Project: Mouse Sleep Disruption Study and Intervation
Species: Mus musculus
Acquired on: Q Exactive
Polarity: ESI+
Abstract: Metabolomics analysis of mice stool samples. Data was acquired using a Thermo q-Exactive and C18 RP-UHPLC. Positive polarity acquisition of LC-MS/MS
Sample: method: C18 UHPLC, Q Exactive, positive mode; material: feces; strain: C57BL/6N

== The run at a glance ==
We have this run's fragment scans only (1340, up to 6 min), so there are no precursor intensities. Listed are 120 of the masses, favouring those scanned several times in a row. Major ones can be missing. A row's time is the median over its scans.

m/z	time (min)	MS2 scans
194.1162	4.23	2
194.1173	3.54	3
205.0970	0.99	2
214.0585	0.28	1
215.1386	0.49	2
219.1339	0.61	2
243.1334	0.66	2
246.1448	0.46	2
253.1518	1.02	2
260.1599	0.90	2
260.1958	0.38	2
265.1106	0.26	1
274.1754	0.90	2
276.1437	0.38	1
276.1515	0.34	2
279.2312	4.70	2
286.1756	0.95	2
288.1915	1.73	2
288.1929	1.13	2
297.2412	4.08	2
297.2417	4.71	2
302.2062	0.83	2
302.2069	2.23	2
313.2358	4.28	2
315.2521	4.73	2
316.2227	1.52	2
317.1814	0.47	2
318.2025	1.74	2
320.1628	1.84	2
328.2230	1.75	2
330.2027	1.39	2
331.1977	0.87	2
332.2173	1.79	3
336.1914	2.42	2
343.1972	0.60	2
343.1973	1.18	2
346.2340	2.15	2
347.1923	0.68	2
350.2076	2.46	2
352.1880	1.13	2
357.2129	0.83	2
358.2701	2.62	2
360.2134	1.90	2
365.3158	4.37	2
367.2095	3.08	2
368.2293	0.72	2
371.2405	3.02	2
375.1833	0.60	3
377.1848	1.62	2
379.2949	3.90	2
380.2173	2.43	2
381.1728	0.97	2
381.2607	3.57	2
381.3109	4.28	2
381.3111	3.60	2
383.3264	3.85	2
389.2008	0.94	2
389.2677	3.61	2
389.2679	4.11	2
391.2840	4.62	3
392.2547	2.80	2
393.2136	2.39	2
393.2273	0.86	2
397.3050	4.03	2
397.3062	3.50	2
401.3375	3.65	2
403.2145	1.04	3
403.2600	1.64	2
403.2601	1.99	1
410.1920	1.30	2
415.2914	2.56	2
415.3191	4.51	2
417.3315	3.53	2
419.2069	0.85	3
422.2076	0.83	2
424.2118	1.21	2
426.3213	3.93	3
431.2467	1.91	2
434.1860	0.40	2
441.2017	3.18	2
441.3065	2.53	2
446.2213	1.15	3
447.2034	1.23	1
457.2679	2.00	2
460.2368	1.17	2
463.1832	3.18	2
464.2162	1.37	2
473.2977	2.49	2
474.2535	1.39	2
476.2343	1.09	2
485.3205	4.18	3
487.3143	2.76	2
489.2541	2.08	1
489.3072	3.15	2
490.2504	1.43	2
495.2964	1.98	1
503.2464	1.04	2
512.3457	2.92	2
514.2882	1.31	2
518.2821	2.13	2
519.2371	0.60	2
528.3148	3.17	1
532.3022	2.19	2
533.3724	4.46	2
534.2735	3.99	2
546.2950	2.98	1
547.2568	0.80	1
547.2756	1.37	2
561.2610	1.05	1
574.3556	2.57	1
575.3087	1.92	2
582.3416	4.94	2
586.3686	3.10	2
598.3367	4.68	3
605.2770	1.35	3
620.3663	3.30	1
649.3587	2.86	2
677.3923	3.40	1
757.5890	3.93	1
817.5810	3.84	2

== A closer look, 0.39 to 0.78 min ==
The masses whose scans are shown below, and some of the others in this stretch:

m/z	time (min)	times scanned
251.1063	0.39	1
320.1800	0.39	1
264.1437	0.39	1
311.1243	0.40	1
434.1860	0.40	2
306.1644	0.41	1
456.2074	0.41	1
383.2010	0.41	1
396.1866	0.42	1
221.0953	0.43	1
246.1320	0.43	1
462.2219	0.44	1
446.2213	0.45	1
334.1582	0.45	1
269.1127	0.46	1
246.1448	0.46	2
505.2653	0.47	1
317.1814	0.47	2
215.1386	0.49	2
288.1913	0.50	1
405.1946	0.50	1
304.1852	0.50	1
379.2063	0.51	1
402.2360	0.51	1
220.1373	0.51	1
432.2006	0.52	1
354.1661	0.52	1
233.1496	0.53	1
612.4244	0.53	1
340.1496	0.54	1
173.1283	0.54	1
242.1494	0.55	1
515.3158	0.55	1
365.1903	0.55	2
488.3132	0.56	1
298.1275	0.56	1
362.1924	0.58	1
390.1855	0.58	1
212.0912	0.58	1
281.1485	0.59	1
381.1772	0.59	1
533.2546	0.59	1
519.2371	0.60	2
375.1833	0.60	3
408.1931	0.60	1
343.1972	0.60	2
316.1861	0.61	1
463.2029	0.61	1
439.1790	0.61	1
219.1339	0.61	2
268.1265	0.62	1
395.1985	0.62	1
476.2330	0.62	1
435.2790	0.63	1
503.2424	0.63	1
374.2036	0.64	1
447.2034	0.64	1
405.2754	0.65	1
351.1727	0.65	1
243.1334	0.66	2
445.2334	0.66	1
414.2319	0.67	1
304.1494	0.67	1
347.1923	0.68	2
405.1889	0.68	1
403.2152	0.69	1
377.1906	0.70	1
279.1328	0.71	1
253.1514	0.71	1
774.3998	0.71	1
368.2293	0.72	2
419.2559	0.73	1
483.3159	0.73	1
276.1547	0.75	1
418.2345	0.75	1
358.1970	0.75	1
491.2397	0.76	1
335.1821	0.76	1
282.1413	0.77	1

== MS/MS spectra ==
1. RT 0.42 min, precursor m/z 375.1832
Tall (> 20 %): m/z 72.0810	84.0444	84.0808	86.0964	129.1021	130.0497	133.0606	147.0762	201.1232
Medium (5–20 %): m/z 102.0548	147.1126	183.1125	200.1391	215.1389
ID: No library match. Formula: undetermined. By mass alone: 147.1126 C6H15N2O2+, 147.0762 C5H11N2O3+, 130.0497 C5H8NO3+, 102.0548 C4H8NO2+, 86.0964 C5H12N+, 84.0808 C5H10N+, 84.0444 C4H6NO+, 72.0810 C4H10N+. Often a marker: 86.0964 (leucine or isoleucine immonium), 84.0808 (lysine or pipecolate immonium), 84.0444 (glutamate or glutamine fragment); isomers are possible.

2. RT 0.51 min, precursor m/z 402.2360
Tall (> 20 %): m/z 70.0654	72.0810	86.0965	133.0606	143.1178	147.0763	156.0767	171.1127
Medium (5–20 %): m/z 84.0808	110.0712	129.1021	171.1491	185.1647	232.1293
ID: Tentative composition C17H32N5O6+. Another ion of the same compound would help confirm this. Estimated probability 0.60.
Fragment ions: 70.0654 = C4H8N+; 72.0810 = C4H10N+; 84.0808 = C5H10N+; 86.0965 = C5H12N+; 110.0712 = C5H8N3+; 133.0606 = C4H9N2O3+; 143.1178 = C7H15N2O+; 147.0763 = C5H11N2O3+; 156.0767 = C6H10N3O2+; 171.1127 = C8H15N2O2+; 171.1491 = C9H19N2O+; 185.1647 = C10H21N2O+; 232.1293 = C9H18N3O4+

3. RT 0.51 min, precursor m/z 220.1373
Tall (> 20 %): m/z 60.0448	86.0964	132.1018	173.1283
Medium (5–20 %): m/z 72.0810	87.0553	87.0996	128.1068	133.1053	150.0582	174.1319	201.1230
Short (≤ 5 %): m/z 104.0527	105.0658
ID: Tentatively Serylleucine, CC(C)CC(NC(=O)C(N)CO)C(=O)O or a related isomer (C9H18N2O4, [M+H]+). Estimated probability 0.61. Likely class: Carboxylic acids and derivatives. The selected precursor is its M+1 isotope peak.

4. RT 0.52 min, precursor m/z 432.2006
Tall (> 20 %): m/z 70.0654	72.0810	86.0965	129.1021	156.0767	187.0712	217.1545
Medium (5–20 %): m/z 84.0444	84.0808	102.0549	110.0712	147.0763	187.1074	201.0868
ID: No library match. Formula: undetermined. By mass alone: 147.0763 C5H11N2O3+, 110.0712 C5H8N3+, 102.0549 C4H8NO2+, 86.0965 C5H12N+, 84.0808 C5H10N+, 84.0444 C4H6NO+, 72.0810 C4H10N+, 70.0654 C4H8N+. Often a marker: 110.0712 (histidine immonium), 86.0965 (leucine or isoleucine immonium), 84.0808 (lysine or pipecolate immonium); isomers are possible.

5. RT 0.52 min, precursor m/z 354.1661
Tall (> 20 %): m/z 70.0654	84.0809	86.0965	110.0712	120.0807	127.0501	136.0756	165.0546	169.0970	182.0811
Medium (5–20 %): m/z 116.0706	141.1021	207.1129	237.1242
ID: Ion C16H24N3O6+, likely [M+H]+ of C16H23N3O6; structure open. A better scan would help confirm this. Estimated probability 0.71.
Candidates for C16H23N3O6 [M+H]+, with the chance of each: Thr-Ala-Tyr, CC(NC(=O)C(N)C(C)O)C(=O)NC(Cc1ccc(O)cc1)C(=O)O (0.13); Ala-Thr-Tyr, CC(N)C(=O)NC(C(=O)NC(Cc1ccc(O)cc1)C(=O)O)C(C)O (0.09); something else (0.78)
Fragment ions: 70.0654 = C4H8N+; 84.0809 = C5H10N+; 86.0965 = C5H12N+; 110.0712 = C5H8N3+; 116.0706 = C5H10NO2+; 127.0501 = C5H7N2O2+; 141.1021 = C7H13N2O+; 165.0546 = C9H9O3+; 169.0970 = C8H13N2O2+; 182.0811 = C9H12NO3+; 207.1129 = C11H15N2O2+; 237.1242 = C12H17N2O3+

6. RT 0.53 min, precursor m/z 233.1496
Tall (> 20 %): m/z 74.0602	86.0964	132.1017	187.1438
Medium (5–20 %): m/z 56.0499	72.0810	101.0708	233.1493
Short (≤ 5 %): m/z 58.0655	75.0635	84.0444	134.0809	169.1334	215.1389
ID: Ion C10H21N2O4+, likely [M+H]+ of C10H20N2O4; structure open. Estimated probability 0.98. Likely class: Carboxylic acids and derivatives.
Fragment ions: 56.0499 = C3H6N+; 72.0810 = C4H10N+; 74.0602 = C3H8NO+; 86.0964 = C5H12N+; 101.0708 = C4H9N2O+; 132.1017 = C6H14NO2+; 134.0809 = C5H12NO3+ (C5H9NO lost); 187.1438 = C9H19N2O2+ (CH2O2 lost); 215.1389 = C10H19N2O3+ (H2O lost); 233.1493 = C10H21N2O4+ precursor

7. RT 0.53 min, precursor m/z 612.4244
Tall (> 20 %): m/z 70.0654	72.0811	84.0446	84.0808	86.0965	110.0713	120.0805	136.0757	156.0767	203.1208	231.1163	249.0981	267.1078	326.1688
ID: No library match. Formula: undetermined. By mass alone: 86.0965 C5H12N+, 84.0808 C5H10N+, 84.0446 C4H6NO+, 72.0811 C4H10N+, 70.0654 C4H8N+. Often a marker: 86.0965 (leucine or isoleucine immonium), 84.0808 (lysine or pipecolate immonium), 84.0446 (glutamate or glutamine fragment); isomers are possible.

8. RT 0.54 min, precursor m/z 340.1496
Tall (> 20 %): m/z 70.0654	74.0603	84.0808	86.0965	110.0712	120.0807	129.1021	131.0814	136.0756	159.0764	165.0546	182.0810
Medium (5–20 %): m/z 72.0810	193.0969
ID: Ion C15H22N3O6+, likely [M+H]+ of C15H21N3O6; structure open. Estimated probability 0.99.
Candidates for C15H21N3O6 [M+H]+, with the chance of each: Ser-Ala-Tyr, CC(NC(=O)C(N)CO)C(=O)NC(Cc1ccc(O)cc1)C(=O)O (0.15); something else (0.85)
Fragment ions: 70.0654 = C4H8N+; 72.0810 = C4H10N+; 74.0603 = C3H8NO+; 84.0808 = C5H10N+; 86.0965 = C5H12N+; 110.0712 = C5H8N3+; 131.0814 = C5H11N2O2+; 159.0764 = C6H11N2O3+; 165.0546 = C9H9O3+; 182.0810 = C9H12NO3+; 193.0969 = C10H13N2O2+

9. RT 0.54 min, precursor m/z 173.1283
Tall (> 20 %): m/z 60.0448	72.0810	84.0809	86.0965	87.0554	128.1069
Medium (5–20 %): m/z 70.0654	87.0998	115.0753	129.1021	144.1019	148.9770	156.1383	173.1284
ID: Ion formula C8H17N2O2+; adduct and structure open. Estimated probability 0.99. Likely class: Carboxylic acids and derivatives. Possibly formed in the source.
Fragment ions: 60.0448 = C2H6NO+; 70.0654 = C4H8N+; 72.0810 = C4H10N+; 84.0809 = C5H10N+ (C3H7NO2 lost); 86.0965 = C5H12N+ (C3H5NO2 lost); 87.0554 = C3H7N2O+ (C5H10O lost); 115.0753 = C6H11O2+ (C2H6N2 lost); 128.1069 = C7H14NO+ (CH3NO lost); 144.1019 = C7H14NO2+ (CH3N lost); 173.1284 = C8H17N2O2+ precursor

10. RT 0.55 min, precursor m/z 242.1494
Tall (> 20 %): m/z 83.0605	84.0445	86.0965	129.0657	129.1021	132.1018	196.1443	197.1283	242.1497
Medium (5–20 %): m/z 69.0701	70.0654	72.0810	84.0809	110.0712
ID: Ion formula C11H20N3O3+; adduct and structure open. Estimated probability 0.99. Likely class: Carboxylic acids and derivatives.
Fragment ions: 69.0701 = C5H9+; 70.0654 = C4H8N+; 72.0810 = C4H10N+; 83.0605 = C4H7N2+; 84.0445 = C4H6NO+; 84.0809 = C5H10N+; 86.0965 = C5H12N+; 110.0712 = C5H8N3+; 129.0657 = C5H9N2O2+; 132.1018 = C6H14NO2+; 196.1443 = C10H18N3O+ (CH2O2 lost); 197.1283 = C10H17N2O2+ (CH3NO lost); 242.1497 = C11H20N3O3+ precursor

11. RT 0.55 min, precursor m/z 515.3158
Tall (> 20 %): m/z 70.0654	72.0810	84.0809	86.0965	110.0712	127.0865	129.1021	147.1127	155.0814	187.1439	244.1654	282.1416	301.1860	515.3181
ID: Tentative composition C23H43N6O7+. Estimated probability 0.68.
Fragment ions: 70.0654 = C4H8N+; 72.0810 = C4H10N+; 84.0809 = C5H10N+; 86.0965 = C5H12N+; 110.0712 = C5H8N3+; 127.0865 = C6H11N2O+; 147.1127 = C6H15N2O2+; 155.0814 = C7H11N2O2+; 187.1439 = C9H19N2O2+; 244.1654 = C11H22N3O3+; 282.1416 = C8H20N5O6+; 301.1860 = C13H25N4O4+; 515.3181 = C23H43N6O7+ precursor

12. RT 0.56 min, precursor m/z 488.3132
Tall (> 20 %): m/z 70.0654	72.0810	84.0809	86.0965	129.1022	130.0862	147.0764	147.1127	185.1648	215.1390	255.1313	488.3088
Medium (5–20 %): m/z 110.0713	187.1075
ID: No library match. Formula: undetermined. By mass alone: 147.1127 C6H15N2O2+, 147.0764 C5H11N2O3+, 86.0965 C5H12N+, 84.0809 C5H10N+, 72.0810 C4H10N+, 70.0654 C4H8N+. Often a marker: 86.0965 (leucine or isoleucine immonium), 84.0809 (lysine or pipecolate immonium), 70.0654 (proline immonium); isomers are possible.

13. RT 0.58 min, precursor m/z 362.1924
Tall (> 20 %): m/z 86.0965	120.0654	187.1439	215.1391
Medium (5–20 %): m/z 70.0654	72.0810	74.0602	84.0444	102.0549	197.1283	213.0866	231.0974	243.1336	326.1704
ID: Ion C15H28N3O7+, likely [M+H]+ of C15H27N3O7; structure open. Estimated probability 1.00. Likely class: Polypeptides.
Candidates for C15H27N3O7 [M+H]+, with the chance of each: Leu-Glu-Thr, CC(C)CC(N)C(=O)NC(CCC(=O)O)C(=O)NC(C(=O)O)C(C)O (0.09); Ile-Glu-Thr, CCC(C)C(N)C(=O)NC(CCC(=O)O)C(=O)NC(C(=O)O)C(C)O (0.05); Leu-Thr-Glu, CC(C)CC(N)C(=O)NC(C(=O)NC(CCC(=O)O)C(=O)O)C(C)O (0.04); something else (0.82)
Fragment ions: 70.0654 = C4H8N+; 72.0810 = C4H10N+; 74.0602 = C3H8NO+; 84.0444 = C4H6NO+; 86.0965 = C5H12N+; 102.0549 = C4H8NO2+; 187.1439 = C9H19N2O2+; 197.1283 = C10H17N2O2+; 213.0866 = C9H13N2O4+; 215.1391 = C10H19N2O3+; 231.0974 = C9H15N2O5+; 243.1336 = C11H19N2O4+; 326.1704 = C15H24N3O5+ (2 H2O lost)

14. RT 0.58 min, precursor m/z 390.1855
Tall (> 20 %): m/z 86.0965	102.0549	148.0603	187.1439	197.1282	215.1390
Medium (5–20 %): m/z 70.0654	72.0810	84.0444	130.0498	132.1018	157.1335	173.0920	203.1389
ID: Tentatively Leu-Glu-Glu, CC(C)CC(N)C(=O)NC(CCC(=O)O)C(=O)NC(CCC(=O)O)C(=O)O or a related isomer (C16H27N3O8, [M+H]+). Estimated probability 0.52. Likely class: Polypeptides.
Candidates for C16H27N3O8 [M+H]+, with the chance of each: Leu-Glu-Glu, CC(C)CC(N)C(=O)NC(CCC(=O)O)C(=O)NC(CCC(=O)O)C(=O)O (0.40); Ile-Glu-Glu, CCC(C)C(N)C(=O)NC(CCC(=O)O)C(=O)NC(CCC(=O)O)C(=O)O (0.06); something else (0.54)
Fragment ions: 70.0654 = C4H8N+; 72.0810 = C4H10N+; 84.0444 = C4H6NO+; 86.0965 = C5H12N+; 102.0549 = C4H8NO2+; 130.0498 = C5H8NO3+; 132.1018 = C6H14NO2+; 148.0603 = C5H10NO4+; 157.1335 = C8H17N2O+; 173.0920 = C7H13N2O3+; 187.1439 = C9H19N2O2+; 197.1282 = C10H17N2O2+; 203.1389 = C9H19N2O3+; 215.1390 = C10H19N2O3+

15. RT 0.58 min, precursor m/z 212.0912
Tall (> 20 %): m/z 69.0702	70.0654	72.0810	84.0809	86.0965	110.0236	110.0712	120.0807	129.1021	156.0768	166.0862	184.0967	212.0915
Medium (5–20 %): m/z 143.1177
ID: Ion formula C10H14NO4+; adduct and structure open. Estimated probability 0.99.
Fragment ions: 69.0702 = C5H9+; 70.0654 = C4H8N+; 72.0810 = C4H10N+; 84.0809 = C5H10N+; 110.0236 = C5H4NO2+; 166.0862 = C9H12NO2+ (CH2O2 lost); 184.0967 = C9H14NO3+ (CO lost); 212.0915 = C10H14NO4+ precursor

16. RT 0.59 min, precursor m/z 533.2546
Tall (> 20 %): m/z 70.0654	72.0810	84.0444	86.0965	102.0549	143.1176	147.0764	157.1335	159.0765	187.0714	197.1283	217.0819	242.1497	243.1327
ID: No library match. Formula: undetermined. By mass alone: 159.0765 C6H11N2O3+, 157.1335 C8H17N2O+, 147.0764 C5H11N2O3+, 102.0549 C4H8NO2+, 86.0965 C5H12N+, 84.0444 C4H6NO+, 72.0810 C4H10N+, 70.0654 C4H8N+. Often a marker: 86.0965 (leucine or isoleucine immonium), 84.0444 (glutamate or glutamine fragment), 70.0654 (proline immonium); isomers are possible.

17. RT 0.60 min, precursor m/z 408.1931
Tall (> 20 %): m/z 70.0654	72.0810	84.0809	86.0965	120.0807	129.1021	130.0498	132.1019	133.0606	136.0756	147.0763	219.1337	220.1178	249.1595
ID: Formula only (level 4): C20H26FN3O5, [M+H]+.
Fragment ions: 70.0654 = C4H8N+; 72.0810 = C4H10N+; 84.0809 = C5H10N+; 86.0965 = C5H12N+; 130.0498 = C5H8NO3+; 132.1019 = C6H14NO2+; 133.0606 = C4H9N2O3+; 147.0763 = C5H11N2O3+; 219.1337 = C9H19N2O4+; 220.1178 = C9H18NO5+

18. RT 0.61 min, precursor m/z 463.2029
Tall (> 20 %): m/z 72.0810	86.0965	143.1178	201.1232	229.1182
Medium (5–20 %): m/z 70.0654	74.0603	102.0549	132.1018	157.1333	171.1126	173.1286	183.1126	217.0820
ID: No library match. Tentative formulas, best first: C18H31N4O10+ 0.37. By mass alone: 143.1178 C7H15N2O+, 132.1018 C6H14NO2+, 102.0549 C4H8NO2+, 86.0965 C5H12N+, 74.0603 C3H8NO+, 72.0810 C4H10N+, 70.0654 C4H8N+. Often a marker: 86.0965 (leucine or isoleucine immonium), 70.0654 (proline immonium); isomers are possible.

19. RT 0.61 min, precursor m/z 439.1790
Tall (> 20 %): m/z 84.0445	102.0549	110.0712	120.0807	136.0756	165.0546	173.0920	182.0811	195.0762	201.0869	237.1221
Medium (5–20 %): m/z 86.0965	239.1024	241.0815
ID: Ion C19H27N4O8+, likely [M+H]+ of C19H26N4O8; structure open. Estimated probability 1.00.
Fragment ions: 84.0445 = C4H6NO+; 86.0965 = C5H12N+; 102.0549 = C4H8NO2+; 110.0712 = C5H8N3+; 165.0546 = C9H9O3+; 173.0920 = C7H13N2O3+; 182.0811 = C9H12NO3+; 195.0762 = C9H11N2O3+; 201.0869 = C8H13N2O4+; 237.1221 = C12H17N2O3+; 239.1024 = C11H15N2O4+; 241.0815 = C10H13N2O5+

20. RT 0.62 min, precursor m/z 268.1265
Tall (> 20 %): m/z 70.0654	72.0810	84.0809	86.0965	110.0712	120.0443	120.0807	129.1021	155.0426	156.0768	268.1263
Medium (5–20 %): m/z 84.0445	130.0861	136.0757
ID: Ion C10H19N3NaO4+, likely [M+Na]+ of C10H19N3O4; structure open. Estimated probability 0.84.
Fragment ions: 70.0654 = C4H8N+; 72.0810 = C4H10N+; 84.0445 = C4H6NO+; 84.0809 = C5H10N+; 86.0965 = C5H12N+; 110.0712 = C5H8N3+; 120.0443 = C7H6NO+; 130.0861 = C6H12NO2+; 155.0426 = C4H8N2NaO3+; 156.0768 = C6H10N3O2+; 268.1263 = C10H19N3NaO4+ precursor

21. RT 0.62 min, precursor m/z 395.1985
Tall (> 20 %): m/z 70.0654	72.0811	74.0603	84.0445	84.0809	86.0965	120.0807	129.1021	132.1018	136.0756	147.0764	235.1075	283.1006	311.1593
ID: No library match. Formula: undetermined. By mass alone: 147.0764 C5H11N2O3+, 132.1018 C6H14NO2+, 86.0965 C5H12N+, 84.0809 C5H10N+, 84.0445 C4H6NO+, 74.0603 C3H8NO+, 72.0811 C4H10N+, 70.0654 C4H8N+. Often a marker: 86.0965 (leucine or isoleucine immonium), 84.0809 (lysine or pipecolate immonium), 84.0445 (glutamate or glutamine fragment); isomers are possible.

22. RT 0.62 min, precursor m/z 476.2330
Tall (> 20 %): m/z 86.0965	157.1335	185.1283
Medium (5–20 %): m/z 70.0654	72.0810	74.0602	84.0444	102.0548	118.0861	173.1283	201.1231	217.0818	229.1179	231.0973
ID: Tentative composition C19H34N5O9+. A better scan would help confirm this. Estimated probability 0.57.
Fragment ions: 70.0654 = C4H8N+; 72.0810 = C4H10N+; 74.0602 = C3H8NO+; 84.0444 = C4H6NO+; 86.0965 = C5H12N+; 102.0548 = C4H8NO2+; 118.0861 = C5H12NO2+; 157.1335 = C8H17N2O+; 173.1283 = C8H17N2O2+; 185.1283 = C9H17N2O2+; 201.1231 = C9H17N2O3+; 217.0818 = C8H13N2O5+; 229.1179 = C10H17N2O4+; 231.0973 = C9H15N2O5+

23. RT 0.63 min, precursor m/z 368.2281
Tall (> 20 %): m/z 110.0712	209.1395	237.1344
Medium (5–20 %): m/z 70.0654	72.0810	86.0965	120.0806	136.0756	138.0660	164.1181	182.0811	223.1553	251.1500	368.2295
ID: Ion C17H30N5O4+, likely [M+H]+ of C17H29N5O4; structure open. Estimated probability 1.00.
Candidates for C17H29N5O4 [M+H]+, with the chance of each: CCC(C)C(NC(=O)C(NC(=O)C(N)Cc1cnc[nH]1)C(C)C)C(=O)O (0.17); CC(C)CC(NC(=O)C(NC(=O)C(N)Cc1cnc[nH]1)C(C)C)C(=O)O (0.06); something else (0.77)
Fragment ions: 70.0654 = C4H8N+; 72.0810 = C4H10N+; 86.0965 = C5H12N+; 110.0712 = C5H8N3+; 138.0660 = C6H8N3O+; 164.1181 = C9H14N3+; 182.0811 = C9H12NO3+; 209.1395 = C10H17N4O+; 223.1553 = C11H19N4O+; 237.1344 = C11H17N4O2+; 251.1500 = C12H19N4O2+; 368.2295 = C17H30N5O4+ precursor

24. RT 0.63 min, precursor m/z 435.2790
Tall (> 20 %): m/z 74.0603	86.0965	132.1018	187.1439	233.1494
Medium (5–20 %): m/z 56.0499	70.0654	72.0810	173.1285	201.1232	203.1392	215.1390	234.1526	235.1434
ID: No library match. Formula: undetermined. By mass alone: 173.1285 C8H17N2O2+, 86.0965 C5H12N+, 74.0603 C3H8NO+, 72.0810 C4H10N+, 70.0654 C4H8N+, 56.0499 C3H6N+. Often a marker: 86.0965 (leucine or isoleucine immonium); isomers are possible.

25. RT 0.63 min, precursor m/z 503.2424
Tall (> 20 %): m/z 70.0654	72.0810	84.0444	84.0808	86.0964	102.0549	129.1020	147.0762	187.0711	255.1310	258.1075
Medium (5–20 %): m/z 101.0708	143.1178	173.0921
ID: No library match. Tentative formulas, best first: C23H39N2O8S+ 0.14. By mass alone: 173.0921 C7H13N2O3+, 147.0762 C5H11N2O3+, 143.1178 C7H15N2O+, 102.0549 C4H8NO2+, 101.0708 C4H9N2O+, 86.0964 C5H12N+, 84.0808 C5H10N+, 84.0444 C4H6NO+, 72.0810 C4H10N+, 70.0654 C4H8N+. Often a marker: 86.0964 (leucine or isoleucine immonium), 84.0808 (lysine or pipecolate immonium), 84.0444 (glutamate or glutamine fragment); isomers are possible.

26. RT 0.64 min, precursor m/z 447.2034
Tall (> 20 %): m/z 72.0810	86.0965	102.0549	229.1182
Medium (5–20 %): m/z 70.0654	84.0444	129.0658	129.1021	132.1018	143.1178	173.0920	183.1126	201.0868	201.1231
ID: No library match. Formula: undetermined. By mass alone: 173.0920 C7H13N2O3+, 143.1178 C7H15N2O+, 129.0658 C5H9N2O2+, 102.0549 C4H8NO2+, 86.0965 C5H12N+, 84.0444 C4H6NO+, 72.0810 C4H10N+, 70.0654 C4H8N+. Often a marker: 86.0965 (leucine or isoleucine immonium), 84.0444 (glutamate or glutamine fragment); isomers are possible.

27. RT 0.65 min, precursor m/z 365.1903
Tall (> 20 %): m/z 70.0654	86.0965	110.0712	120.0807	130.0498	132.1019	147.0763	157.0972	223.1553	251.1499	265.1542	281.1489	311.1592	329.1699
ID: Ion C15H29N2O8+, likely [M+H]+ of C15H28N2O8; structure open. Estimated probability 0.73.
Fragment ions: 70.0654 = C4H8N+; 86.0965 = C5H12N+; 130.0498 = C5H8NO3+; 132.1019 = C6H14NO2+; 147.0763 = C5H11N2O3+; 157.0972 = C7H13N2O2+; 251.1499 = C11H23O6+; 265.1542 = C14H21N2O3+; 281.1489 = C14H21N2O4+; 311.1592 = C15H23N2O5+ (3 H2O lost); 329.1699 = C15H25N2O6+ (2 H2O lost)

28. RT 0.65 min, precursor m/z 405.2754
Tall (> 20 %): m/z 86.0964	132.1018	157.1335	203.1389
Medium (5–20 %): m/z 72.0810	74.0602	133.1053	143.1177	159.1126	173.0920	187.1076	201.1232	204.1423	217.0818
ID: Possibly a dimer of the ion at 203.1389. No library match. Tentative formulas, best first: C23H37N2O4+ 0.22. By mass alone: 173.0920 C7H13N2O3+, 157.1335 C8H17N2O+, 86.0964 C5H12N+, 74.0602 C3H8NO+, 72.0810 C4H10N+. Often a marker: 86.0964 (leucine or isoleucine immonium); isomers are possible.

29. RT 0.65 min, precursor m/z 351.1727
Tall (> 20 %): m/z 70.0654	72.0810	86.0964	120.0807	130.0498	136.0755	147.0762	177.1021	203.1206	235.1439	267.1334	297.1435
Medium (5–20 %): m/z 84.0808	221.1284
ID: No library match. Formula: undetermined. By mass alone: 147.0762 C5H11N2O3+, 130.0498 C5H8NO3+, 86.0964 C5H12N+, 84.0808 C5H10N+, 72.0810 C4H10N+, 70.0654 C4H8N+. Often a marker: 86.0964 (leucine or isoleucine immonium), 84.0808 (lysine or pipecolate immonium), 70.0654 (proline immonium); isomers are possible.

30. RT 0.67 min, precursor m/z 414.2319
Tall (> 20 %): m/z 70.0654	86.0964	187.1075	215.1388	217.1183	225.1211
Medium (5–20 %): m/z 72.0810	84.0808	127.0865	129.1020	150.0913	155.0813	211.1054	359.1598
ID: Ion C18H32N5O6+, likely [M+H]+ of C18H31N5O6; structure open. Estimated probability 0.87.
Fragment ions: 70.0654 = C4H8N+; 72.0810 = C4H10N+; 84.0808 = C5H10N+; 86.0964 = C5H12N+; 127.0865 = C6H11N2O+; 150.0913 = C9H12NO+; 155.0813 = C7H11N2O2+; 187.1075 = C8H15N2O3+; 215.1388 = C10H19N2O3+; 217.1183 = C9H17N2O4+

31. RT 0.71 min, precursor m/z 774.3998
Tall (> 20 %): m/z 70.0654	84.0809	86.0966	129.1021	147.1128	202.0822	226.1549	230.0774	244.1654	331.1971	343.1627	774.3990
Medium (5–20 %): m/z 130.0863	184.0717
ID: Ion C32H56N9O13+, likely [M+H]+ of C32H55N9O13; structure open. Estimated probability 0.90.
Fragment ions: 70.0654 = C4H8N+; 84.0809 = C5H10N+; 86.0966 = C5H12N+; 130.0863 = C6H12NO2+; 147.1128 = C6H15N2O2+; 184.0717 = C7H10N3O3+; 202.0822 = C7H12N3O4+; 226.1549 = C11H20N3O2+; 244.1654 = C11H22N3O3+; 774.3990 = C32H56N9O13+ precursor

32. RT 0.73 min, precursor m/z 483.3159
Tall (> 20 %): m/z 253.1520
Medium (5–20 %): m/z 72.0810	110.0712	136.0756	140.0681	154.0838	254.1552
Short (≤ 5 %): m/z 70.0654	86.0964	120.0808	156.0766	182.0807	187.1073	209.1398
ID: Tentative composition C22H44N4NaO6+. Estimated probability 0.80. Likely class: Carboxylic acids and derivatives.
Fragment ions: 70.0654 = C4H8N+; 72.0810 = C4H10N+; 86.0964 = C5H12N+; 110.0712 = C5H8N3+; 140.0681 = C5H11NNaO2+; 154.0838 = C6H13NNaO2+; 253.1520 = C11H22N2NaO3+

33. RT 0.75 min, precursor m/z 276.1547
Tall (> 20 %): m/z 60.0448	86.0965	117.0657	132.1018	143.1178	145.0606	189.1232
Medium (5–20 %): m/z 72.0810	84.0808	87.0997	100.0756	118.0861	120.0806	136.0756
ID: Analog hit: Gly-Ile | CCC(C)C(NC(=O)CN)C(=O)O | [M+H]+ | delta +87.0320 | +C3H5NO2. That gives C11H21N3O5 ([M+H]+). The link is tentative.
Fragment ions: 60.0448 = C2H6NO+; 72.0810 = C4H10N+; 84.0808 = C5H10N+; 86.0965 = C5H12N+; 118.0861 = C5H12NO2+; 132.1018 = C6H14NO2+; 143.1178 = C7H15N2O+; 189.1232 = C8H17N2O3+ (C3H5NO2 lost)

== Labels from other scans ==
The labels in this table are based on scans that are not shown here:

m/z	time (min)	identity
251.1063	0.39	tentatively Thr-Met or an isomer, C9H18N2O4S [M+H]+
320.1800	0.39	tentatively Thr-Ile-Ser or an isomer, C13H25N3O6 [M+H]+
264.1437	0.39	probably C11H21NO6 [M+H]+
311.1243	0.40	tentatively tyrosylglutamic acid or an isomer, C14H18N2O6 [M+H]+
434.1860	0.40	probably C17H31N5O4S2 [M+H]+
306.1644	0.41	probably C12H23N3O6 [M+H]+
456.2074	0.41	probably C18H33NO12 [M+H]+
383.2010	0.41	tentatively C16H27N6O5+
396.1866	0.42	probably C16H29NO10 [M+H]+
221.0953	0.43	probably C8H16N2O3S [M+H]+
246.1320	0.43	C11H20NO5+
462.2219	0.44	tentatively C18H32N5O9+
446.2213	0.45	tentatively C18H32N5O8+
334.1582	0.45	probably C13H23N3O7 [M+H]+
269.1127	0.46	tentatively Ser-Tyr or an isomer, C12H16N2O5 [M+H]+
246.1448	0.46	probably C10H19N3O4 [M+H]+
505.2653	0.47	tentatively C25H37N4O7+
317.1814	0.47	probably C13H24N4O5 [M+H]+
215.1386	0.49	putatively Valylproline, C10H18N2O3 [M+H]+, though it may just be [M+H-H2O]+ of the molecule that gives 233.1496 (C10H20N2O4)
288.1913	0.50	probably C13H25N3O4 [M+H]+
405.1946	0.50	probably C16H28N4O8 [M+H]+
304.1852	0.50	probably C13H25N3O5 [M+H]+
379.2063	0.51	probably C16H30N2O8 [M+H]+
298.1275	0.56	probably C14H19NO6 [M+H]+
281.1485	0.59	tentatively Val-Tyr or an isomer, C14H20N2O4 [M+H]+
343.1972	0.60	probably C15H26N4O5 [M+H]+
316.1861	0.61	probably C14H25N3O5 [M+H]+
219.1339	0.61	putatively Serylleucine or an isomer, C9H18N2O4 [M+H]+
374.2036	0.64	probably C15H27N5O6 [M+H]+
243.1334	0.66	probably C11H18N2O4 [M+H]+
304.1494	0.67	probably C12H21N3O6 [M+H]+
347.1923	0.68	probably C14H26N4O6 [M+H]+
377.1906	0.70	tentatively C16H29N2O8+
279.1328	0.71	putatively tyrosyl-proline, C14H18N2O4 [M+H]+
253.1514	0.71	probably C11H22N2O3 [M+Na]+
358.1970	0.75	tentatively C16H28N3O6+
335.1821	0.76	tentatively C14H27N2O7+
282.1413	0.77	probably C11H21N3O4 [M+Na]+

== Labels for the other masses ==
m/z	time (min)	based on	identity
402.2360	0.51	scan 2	tentatively C17H32N5O6+
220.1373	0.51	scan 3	perhaps an isotope peak of C9H19N2O4+
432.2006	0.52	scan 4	no label
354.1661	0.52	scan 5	probably C16H23N3O6 [M+H]+
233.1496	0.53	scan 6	probably C10H20N2O4 [M+H]+
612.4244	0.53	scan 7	no label
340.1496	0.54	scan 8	probably C15H21N3O6 [M+H]+
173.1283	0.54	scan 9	C8H17N2O2+
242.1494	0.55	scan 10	C11H20N3O3+
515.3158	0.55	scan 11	tentatively C23H43N6O7+
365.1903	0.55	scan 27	probably C15H28N2O8 [M+H]+
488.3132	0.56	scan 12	no label
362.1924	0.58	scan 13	probably C15H27N3O7 [M+H]+
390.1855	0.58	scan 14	tentatively Leu-Glu-Glu or an isomer, C16H27N3O8 [M+H]+
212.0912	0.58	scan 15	C10H14NO4+
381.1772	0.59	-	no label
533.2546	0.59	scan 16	no label
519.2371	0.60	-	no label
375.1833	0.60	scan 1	no label
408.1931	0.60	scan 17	probably C20H26FN3O5 [M+H]+
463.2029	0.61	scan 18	no label
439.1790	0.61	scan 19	probably C19H26N4O8 [M+H]+
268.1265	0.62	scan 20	probably C10H19N3O4 [M+Na]+
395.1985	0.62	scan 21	no label
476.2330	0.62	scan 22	tentatively C19H34N5O9+
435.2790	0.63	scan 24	no label
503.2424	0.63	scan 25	no label
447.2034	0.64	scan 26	no label
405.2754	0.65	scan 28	no label
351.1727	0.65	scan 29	no label
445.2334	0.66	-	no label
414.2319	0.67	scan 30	probably C18H31N5O6 [M+H]+
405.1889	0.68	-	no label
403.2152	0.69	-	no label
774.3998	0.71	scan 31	probably C32H55N9O13 [M+H]+
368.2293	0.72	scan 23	probably C17H29N5O4 [M+H]+
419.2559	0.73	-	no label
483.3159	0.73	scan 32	tentatively C22H44N4NaO6+
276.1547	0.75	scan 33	probably C11H21N3O5 [M+H]+
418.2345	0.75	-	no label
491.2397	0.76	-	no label